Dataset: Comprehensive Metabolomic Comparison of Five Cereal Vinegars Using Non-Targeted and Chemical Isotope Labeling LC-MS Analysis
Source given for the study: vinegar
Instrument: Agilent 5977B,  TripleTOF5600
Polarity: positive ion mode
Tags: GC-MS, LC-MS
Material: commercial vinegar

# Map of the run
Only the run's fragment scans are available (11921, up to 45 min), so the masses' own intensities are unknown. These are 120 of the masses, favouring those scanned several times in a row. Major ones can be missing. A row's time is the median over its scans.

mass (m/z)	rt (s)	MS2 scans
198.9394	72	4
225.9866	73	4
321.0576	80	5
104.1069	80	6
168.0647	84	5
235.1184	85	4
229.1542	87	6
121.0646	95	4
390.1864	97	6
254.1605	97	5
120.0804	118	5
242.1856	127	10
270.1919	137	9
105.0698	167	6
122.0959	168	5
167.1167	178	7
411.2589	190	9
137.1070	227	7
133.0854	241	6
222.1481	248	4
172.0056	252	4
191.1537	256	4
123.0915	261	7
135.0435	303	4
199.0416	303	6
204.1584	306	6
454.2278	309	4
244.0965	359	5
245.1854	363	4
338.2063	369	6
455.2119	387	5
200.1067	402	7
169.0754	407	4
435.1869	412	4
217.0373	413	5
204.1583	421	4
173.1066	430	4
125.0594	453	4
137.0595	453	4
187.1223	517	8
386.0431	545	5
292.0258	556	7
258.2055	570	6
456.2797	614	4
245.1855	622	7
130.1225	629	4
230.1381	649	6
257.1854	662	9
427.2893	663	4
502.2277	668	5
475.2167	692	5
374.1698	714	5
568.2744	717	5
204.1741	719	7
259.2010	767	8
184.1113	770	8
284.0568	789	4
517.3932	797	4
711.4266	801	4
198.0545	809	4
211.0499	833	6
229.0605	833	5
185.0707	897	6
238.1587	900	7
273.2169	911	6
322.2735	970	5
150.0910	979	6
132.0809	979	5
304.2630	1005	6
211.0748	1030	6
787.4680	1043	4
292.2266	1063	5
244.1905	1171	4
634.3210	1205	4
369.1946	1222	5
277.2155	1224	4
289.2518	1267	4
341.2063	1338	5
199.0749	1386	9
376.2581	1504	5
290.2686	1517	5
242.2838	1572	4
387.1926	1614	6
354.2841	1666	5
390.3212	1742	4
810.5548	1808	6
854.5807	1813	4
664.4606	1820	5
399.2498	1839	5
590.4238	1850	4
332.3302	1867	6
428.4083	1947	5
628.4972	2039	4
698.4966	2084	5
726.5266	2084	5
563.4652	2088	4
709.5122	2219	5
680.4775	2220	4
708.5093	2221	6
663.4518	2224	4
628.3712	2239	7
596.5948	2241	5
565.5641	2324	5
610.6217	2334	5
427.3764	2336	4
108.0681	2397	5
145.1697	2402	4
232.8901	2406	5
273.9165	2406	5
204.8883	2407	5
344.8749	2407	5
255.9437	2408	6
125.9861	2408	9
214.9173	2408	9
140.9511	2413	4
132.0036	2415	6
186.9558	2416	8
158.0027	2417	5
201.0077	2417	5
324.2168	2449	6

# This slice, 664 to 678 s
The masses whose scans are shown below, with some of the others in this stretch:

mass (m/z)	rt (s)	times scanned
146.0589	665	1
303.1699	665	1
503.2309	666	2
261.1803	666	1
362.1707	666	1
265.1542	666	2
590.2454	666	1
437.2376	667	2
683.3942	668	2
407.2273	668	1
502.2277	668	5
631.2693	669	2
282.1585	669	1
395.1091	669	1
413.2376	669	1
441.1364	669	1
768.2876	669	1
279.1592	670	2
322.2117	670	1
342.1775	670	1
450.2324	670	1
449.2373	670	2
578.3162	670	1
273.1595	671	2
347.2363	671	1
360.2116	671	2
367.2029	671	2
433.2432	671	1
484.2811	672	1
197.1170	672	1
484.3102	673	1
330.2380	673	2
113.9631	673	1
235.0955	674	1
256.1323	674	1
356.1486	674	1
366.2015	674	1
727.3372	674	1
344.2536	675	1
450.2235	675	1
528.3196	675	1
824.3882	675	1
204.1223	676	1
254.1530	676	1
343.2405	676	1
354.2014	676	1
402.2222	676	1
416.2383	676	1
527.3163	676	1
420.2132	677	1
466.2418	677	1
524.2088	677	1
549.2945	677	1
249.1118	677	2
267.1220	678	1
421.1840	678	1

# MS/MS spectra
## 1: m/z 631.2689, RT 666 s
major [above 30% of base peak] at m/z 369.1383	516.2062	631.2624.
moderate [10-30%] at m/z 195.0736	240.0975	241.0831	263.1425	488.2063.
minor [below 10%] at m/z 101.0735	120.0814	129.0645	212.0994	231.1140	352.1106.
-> Small ions: 120.0814 C8H10N+.

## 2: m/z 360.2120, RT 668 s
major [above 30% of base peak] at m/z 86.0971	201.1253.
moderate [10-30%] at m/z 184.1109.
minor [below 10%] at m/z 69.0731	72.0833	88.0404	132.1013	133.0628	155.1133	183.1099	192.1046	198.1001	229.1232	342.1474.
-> Ion formula C16H30N3O6+; adduct and structure open. This scan alone may not settle the call.

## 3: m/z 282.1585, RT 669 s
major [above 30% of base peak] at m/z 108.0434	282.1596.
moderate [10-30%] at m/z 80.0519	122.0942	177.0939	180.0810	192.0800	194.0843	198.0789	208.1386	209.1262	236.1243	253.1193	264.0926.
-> Unassigned.

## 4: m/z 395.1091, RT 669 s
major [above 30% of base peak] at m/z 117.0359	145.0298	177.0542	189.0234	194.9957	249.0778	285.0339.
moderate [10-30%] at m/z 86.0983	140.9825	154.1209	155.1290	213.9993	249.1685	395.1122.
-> No confident match or formula.

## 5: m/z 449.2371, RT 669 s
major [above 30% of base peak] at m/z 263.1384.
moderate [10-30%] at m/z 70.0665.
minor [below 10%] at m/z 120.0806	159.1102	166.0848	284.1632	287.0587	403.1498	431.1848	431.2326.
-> Ion C22H33N4O6+, likely [M+H]+ of C22H32N4O6; structure open.
Peak formulas, by exact mass: 263.1384: C14H19N2O3+
Possible structures for C22H32N4O6 [M+H]+ (probability): CC(C)C(NC(=O)C(N)CO)C(=O)N1CCCC1C(=O)NC(Cc1ccccc1)C(=O)O (in silico), p=0.21; something else, p=0.79

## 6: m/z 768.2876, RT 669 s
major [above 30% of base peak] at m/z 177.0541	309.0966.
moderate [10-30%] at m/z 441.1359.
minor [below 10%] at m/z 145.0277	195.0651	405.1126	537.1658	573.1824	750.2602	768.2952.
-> Ion formula C32H50NO20+; adduct and structure open.
Peak formulas, by exact mass: 768.2952: precursor; 573.1824: C25H33O15+; 405.1126: C27H17O4+; 309.0966: C15H17O7+; 177.0541: C10H9O3+; 145.0277: C9H5O2+

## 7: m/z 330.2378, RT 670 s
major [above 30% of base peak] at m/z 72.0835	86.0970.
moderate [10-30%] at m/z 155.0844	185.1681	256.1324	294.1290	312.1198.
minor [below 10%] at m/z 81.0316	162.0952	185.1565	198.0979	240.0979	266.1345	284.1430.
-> Ion C16H32N3O4+, likely [M+H]+ of C16H31N3O4; structure open.

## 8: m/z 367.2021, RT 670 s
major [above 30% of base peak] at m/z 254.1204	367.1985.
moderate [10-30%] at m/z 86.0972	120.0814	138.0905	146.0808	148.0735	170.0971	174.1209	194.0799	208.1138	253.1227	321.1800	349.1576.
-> Small ions: 170.0971 C12H12N+, 146.0808 C6H12NO3+, 120.0814 C8H10N+, 86.0972 C5H12N+. Often a marker: 120.0814 (phenylalanine immonium), 86.0972 (leucine or isoleucine immonium); isomers are possible.

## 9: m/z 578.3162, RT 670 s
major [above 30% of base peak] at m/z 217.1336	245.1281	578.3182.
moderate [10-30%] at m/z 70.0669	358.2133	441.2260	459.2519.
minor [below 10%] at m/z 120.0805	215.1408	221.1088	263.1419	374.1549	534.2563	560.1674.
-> Best ion formula, uncertain: C28H44N5O8+.
Peak formulas, by exact mass: 578.3182: precursor; 534.2563: C25H36N5O8+ (C3H8 lost); 459.2519: C25H35N2O6+; 374.1549: C15H24N3O8+; 358.2133: C20H28N3O3+; 245.1281: C14H17N2O2+; 221.1088: C15H13N2+; 217.1336: C13H17N2O+; 215.1408: C13H17N3+•; 120.0805: C8H10N+
Possible structures for C28H43N5O8 [M+H]+ (probability): CC(C)CC(NC(=O)C(NC(=O)C(Cc1ccccc1)NC(=O)C1CCCN1C(=O)C(N)C(C)O)C(C)O)C(=O)O (in silico), p=0.08; CC(C)CC(NC(=O)C(Cc1ccccc1)NC(=O)C1CCCN1C(=O)C(NC(=O)C(N)C(C)O)C(C)O)C(=O)O (in silico), p=0.04; something else, p=0.88

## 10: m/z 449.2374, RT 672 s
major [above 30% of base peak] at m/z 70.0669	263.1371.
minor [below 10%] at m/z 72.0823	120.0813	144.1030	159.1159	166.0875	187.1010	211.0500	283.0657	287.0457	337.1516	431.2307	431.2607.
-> Ion C22H33N4O6+, likely [M+H]+ of C22H32N4O6; structure open.
Peak formulas, by exact mass: 166.0875: C9H12NO2+; 159.1159: C12H15+
Possible structures for C22H32N4O6 [M+H]+ (probability): CC(C)C(NC(=O)C(N)CO)C(=O)N1CCCC1C(=O)NC(Cc1ccccc1)C(=O)O (in silico), p=0.21; something else, p=0.79

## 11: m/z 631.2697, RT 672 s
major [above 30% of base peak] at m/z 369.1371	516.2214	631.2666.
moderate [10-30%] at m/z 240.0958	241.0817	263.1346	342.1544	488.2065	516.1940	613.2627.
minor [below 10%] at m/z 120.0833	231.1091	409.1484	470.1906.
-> Losses from the precursor: H2O to 613.2627.

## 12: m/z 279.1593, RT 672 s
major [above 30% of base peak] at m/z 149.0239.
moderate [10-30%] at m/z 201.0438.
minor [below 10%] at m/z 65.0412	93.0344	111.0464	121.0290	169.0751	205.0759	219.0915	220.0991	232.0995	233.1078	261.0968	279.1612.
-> Ion C16H23O4+, likely [M+H]+ of C16H22O4; structure open.
Peak formulas, by exact mass: 279.1612: precursor; 149.0239: C8H5O3+; 121.0290: C7H5O2+
Possible structures for C16H22O4 [M+H]+ (probability): Octyl hydrogen phthalate, CCCCCCCCOC(=O)c1ccccc1C(=O)O, p=0.46; Dibutyl phthalate, CCCCOC(=O)c1ccccc1C(=O)OCCCC, p=0.07; 2-(2-methylheptoxycarbonyl)benzoic acid, CCCCCC(C)COC(=O)c1ccccc1C(=O)O, p=0.06; Diisobutyl phthalate, CC(C)COC(=O)c1ccccc1C(=O)OCC(C)C, p=0.03; something else, p=0.38

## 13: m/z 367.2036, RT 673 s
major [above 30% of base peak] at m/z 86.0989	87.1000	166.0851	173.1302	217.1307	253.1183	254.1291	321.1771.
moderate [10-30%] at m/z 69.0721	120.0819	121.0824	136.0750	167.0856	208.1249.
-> Best ion formula, uncertain: C18H28N3O5+. What was isolated is the M+1 isotope of that ion.

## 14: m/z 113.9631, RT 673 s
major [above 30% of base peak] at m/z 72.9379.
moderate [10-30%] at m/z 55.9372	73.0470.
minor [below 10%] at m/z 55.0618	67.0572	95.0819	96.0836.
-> Likely inorganic or metal-containing ion.

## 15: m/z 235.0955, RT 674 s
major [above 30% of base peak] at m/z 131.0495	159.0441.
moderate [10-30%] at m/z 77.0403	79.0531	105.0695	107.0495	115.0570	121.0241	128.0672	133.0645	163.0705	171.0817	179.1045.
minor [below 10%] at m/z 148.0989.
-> Ion C13H15O4+, likely [M+H]+ of C13H14O4; structure open.
Peak formulas, by exact mass: 171.0817: C12H11O+ (CH2O2 + H2O lost); 159.0441: C10H7O2+ (C3H8O2 lost); 133.0645: C9H9O+; 131.0495: C9H7O+; 107.0495: C7H7O+; 105.0695: C8H9+; 79.0531: C6H7+
Possible structures for C13H14O4 [M+H]+ (probability): 1'-Acetoxychavicol acetate, C=CC(OC(C)=O)c1ccc(OC(C)=O)cc1, p=0.23; Artemidiol, CCC(O)C(O)c1cc2ccccc2c(=O)o1, p=0.08; something else, p=0.69

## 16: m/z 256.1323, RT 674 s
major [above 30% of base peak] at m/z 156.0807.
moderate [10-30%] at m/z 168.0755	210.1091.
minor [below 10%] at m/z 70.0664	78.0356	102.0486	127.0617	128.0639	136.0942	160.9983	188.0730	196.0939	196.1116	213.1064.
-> Candidate ion formulas, none certain: C16H18NO2+, score 0.66. The first would be C16H17NO2 as [M+H]+. Small ions: 156.0807 C11H10N+.

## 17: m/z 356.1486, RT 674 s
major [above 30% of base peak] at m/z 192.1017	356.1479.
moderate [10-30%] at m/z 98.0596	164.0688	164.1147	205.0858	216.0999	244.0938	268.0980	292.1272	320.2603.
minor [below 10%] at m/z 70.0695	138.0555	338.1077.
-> Ion C20H22NO5+, likely [M+H]+ of C20H21NO5; structure open.
Peak formulas, by exact mass: 356.1479: precursor; 268.0980: C16H14NO3+ (C4H8O2 lost); 205.0858: C12H13O3+; 192.1017: C11H14NO2+; 138.0555: C7H8NO2+; 98.0596: C5H8NO+

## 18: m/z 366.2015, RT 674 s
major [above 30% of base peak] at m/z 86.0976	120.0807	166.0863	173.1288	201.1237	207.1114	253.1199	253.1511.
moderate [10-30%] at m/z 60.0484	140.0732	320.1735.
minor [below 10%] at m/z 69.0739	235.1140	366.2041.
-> Ion C18H28N3O5+, likely [M+H]+ of C18H27N3O5; structure open.
Peak formulas, by exact mass: 366.2041: precursor; 320.1735: C17H24N2O4+•; 253.1199: C12H17N2O4+; 201.1237: C9H17N2O3+; 173.1288: C8H17N2O2+; 166.0863: C9H12NO2+; 120.0807: C8H10N+; 86.0976: C5H12N+
Possible structures for C18H27N3O5 [M+H]+ (probability): Ile-Ser-Phe, CCC(C)C(N)C(=O)NC(CO)C(=O)NC(Cc1ccccc1)C(=O)O, p=0.50; Leu-Ser-Phe, CC(C)CC(N)C(=O)NC(CO)C(=O)NC(Cc1ccccc1)C(=O)O, p=0.12; something else, p=0.38

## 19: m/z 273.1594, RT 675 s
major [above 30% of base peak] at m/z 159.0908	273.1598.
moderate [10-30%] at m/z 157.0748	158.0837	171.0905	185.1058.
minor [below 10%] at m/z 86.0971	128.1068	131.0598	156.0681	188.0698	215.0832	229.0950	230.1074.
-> Ion C16H21N2O2+, likely [M+H]+ of C16H20N2O2; structure open.
Peak formulas, by exact mass: 273.1598: precursor; 215.0832: C12H11N2O2+ (C4H10 lost); 188.0698: C11H10NO2+ (C5H11N lost); 159.0908: C10H11N2+; 158.0837: C10H10N2+•; 156.0681: C10H8N2+•; 131.0598: C8H7N2+; 128.1068: C7H14NO+; 86.0971: C5H12N+

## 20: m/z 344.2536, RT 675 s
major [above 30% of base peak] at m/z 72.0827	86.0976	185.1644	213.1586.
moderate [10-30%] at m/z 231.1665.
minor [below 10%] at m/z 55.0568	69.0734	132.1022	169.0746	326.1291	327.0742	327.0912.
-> Ion C17H34N3O4+, likely [M+H]+ of C17H33N3O4; structure open. Class: Polypeptides.
Peak formulas, by exact mass: 213.1586: C11H21N2O2+; 185.1644: C10H21N2O+; 86.0976: C5H12N+
Possible structures for C17H33N3O4 [M+H]+ (probability): Val-Ile-Ile, CCC(C)C(NC(=O)C(NC(=O)C(N)C(C)C)C(C)CC)C(=O)O, p=0.06; Val-Ile-Leu, CCC(C)C(NC(=O)C(N)C(C)C)C(=O)NC(CC(C)C)C(=O)O, p=0.04; Val-Leu-Ile, CCC(C)C(NC(=O)C(CC(C)C)NC(=O)C(N)C(C)C)C(=O)O, p=0.03; something else, p=0.87

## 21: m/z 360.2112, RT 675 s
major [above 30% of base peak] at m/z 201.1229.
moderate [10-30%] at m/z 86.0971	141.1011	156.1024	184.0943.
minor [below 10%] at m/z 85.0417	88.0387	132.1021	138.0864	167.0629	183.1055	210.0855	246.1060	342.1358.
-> Ion C16H30N3O6+, likely [M+H]+ of C16H29N3O6; structure open.
Peak formulas, by exact mass: 201.1229: C9H17N2O3+; 184.0943: C4H14N3O5+; 156.1024: C8H14NO2+; 138.0864: C3H12N3O3+; 132.1021: C6H14NO2+; 88.0387: C3H6NO2+; 86.0971: C5H12N+
Possible structures for C16H29N3O6 [M+H]+ (probability): Asp-Ile-Ile, CCC(C)C(NC(=O)C(NC(=O)C(N)CC(=O)O)C(C)CC)C(=O)O, p=0.11; Asp-Leu-Ile, CCC(C)C(NC(=O)C(CC(C)C)NC(=O)C(N)CC(=O)O)C(=O)O, p=0.08; Asp-Leu-Leu, CC(C)CC(NC(=O)C(CC(C)C)NC(=O)C(N)CC(=O)O)C(=O)O, p=0.07; Asp-Ile-Leu, CCC(C)C(NC(=O)C(N)CC(=O)O)C(=O)NC(CC(C)C)C(=O)O, p=0.07; something else, p=0.67

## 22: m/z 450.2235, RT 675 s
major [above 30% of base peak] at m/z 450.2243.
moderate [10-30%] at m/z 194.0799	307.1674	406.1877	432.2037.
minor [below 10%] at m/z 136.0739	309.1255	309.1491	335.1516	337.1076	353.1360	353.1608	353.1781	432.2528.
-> No annotation.

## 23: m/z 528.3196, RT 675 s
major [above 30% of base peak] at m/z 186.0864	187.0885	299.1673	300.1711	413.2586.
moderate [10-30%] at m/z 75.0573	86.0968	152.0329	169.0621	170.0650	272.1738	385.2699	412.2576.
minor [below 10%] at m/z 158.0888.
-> Ion C24H43N6O7+, likely [M+H]+ of C24H42N6O7; structure open. What was isolated is the M+1 isotope of that ion.

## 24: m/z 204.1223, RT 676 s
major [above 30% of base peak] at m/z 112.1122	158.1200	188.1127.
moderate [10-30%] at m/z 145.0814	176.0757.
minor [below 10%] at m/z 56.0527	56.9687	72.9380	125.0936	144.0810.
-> Ion formula C9H18NO4+; adduct and structure open.

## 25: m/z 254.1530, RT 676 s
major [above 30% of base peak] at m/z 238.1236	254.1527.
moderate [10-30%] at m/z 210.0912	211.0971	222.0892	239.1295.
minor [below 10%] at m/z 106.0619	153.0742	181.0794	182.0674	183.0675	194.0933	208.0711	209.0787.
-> Candidate ion formulas, none certain: C17H20NO+, score 0.94. The first would be C17H19NO as [M+H]+. Under C17H20NO+: fragments: 238.1236 C16H16NO+, 210.0912 C14H12NO+.

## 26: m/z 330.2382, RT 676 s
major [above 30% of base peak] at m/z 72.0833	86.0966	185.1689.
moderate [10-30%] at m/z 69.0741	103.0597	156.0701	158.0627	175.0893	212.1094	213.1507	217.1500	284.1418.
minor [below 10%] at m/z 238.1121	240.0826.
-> Best ion formula, uncertain: C16H32N3O4+. Much of the strong signal is not assigned to this ion.

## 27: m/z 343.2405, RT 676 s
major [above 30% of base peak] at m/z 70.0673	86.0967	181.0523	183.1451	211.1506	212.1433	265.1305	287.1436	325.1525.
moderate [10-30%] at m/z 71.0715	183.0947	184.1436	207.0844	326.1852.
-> Small ions: 86.0967 C5H12N+. Often a marker: 86.0967 (leucine or isoleucine immonium); isomers are possible.

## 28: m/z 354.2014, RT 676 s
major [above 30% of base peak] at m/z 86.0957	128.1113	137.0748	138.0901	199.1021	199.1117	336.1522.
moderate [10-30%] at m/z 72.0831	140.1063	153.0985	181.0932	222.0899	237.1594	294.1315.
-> Best ion formula, uncertain: C17H28N3O5+.

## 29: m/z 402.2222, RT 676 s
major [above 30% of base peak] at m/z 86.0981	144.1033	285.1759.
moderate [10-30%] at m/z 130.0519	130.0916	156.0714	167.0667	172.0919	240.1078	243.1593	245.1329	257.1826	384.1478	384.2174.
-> Unknown.

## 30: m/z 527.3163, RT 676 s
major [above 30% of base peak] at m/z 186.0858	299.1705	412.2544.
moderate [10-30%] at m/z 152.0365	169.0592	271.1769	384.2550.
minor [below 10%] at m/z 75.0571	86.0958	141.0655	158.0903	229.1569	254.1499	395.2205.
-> Ion C24H43N6O7+, likely [M+H]+ of C24H42N6O7; structure open.
Peak formulas, by exact mass: 412.2544: C19H34N5O5+; 384.2550: C22H32N4O2+•; 299.1705: C13H23N4O4+; 271.1769: C12H23N4O3+; 254.1499: C12H20N3O3+; 141.0655: C6H9N2O2+; 86.0958: C5H12N+

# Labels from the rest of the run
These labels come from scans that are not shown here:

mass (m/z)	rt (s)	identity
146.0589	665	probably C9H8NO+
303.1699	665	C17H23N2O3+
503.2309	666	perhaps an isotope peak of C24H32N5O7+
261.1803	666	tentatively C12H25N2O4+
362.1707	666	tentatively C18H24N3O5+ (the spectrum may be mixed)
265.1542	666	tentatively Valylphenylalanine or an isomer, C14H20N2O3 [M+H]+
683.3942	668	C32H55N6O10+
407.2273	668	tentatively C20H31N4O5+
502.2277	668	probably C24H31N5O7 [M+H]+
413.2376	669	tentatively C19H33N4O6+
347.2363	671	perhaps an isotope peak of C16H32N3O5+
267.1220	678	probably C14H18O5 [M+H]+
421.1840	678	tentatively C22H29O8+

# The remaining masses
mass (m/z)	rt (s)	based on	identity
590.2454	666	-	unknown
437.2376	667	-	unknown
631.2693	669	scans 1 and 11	unknown
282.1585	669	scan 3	unknown
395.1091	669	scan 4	unknown
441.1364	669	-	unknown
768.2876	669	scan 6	C32H50NO20+
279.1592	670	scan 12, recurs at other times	probably C16H22O4 [M+H]+ (perhaps background, or a peak's tail)
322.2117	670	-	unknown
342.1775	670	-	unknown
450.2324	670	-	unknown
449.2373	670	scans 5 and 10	probably C22H32N4O6 [M+H]+
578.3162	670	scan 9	tentatively C28H44N5O8+
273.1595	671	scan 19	probably C16H20N2O2 [M+H]+
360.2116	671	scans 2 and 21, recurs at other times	probably C16H29N3O6 [M+H]+ (perhaps background, or a peak's tail)
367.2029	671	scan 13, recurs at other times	perhaps an isotope peak of C18H28N3O5+ (perhaps background, or a peak's tail)
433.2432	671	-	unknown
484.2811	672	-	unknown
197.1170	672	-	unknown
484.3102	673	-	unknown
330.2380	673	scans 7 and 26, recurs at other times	probably C16H31N3O4 [M+H]+ (perhaps background, or a peak's tail)
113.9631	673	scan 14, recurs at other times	probably an inorganic or metal-containing ion (perhaps background, or a peak's tail)
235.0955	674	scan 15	probably C13H14O4 [M+H]+
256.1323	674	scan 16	unknown
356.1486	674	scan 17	probably C20H21NO5 [M+H]+
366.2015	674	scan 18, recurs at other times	probably C18H27N3O5 [M+H]+ (perhaps background, or a peak's tail)
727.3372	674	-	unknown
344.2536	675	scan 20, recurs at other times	probably C17H33N3O4 [M+H]+ (perhaps background, or a peak's tail)
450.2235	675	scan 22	unknown
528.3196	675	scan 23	perhaps an isotope peak of C24H43N6O7+
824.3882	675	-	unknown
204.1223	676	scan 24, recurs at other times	probably C9H18NO4+ (perhaps background, or a peak's tail)
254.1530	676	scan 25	unknown
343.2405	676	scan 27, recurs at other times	unknown (perhaps background, or a peak's tail)
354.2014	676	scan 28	tentatively C17H28N3O5+
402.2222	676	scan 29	unknown
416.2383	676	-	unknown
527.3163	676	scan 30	probably C24H42N6O7 [M+H]+
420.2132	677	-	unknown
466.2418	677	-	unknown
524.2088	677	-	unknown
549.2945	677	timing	probably [M+Na]+ of the molecule that gives 527.3163 (C24H42N6O7)
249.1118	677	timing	probably [M+H-H2O]+ of the molecule that gives 267.1220 (C14H18O5)

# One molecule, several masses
- At 676 s, 2 masses probably come from one molecule, C24H42N6O7: 527.3163 [M+H]+ and 549.2945 [M+Na]+.
- At 678 s, 2 masses probably come from one molecule, C14H18O5: 267.1220 [M+H]+ and 249.1118 [M+H-H2O]+.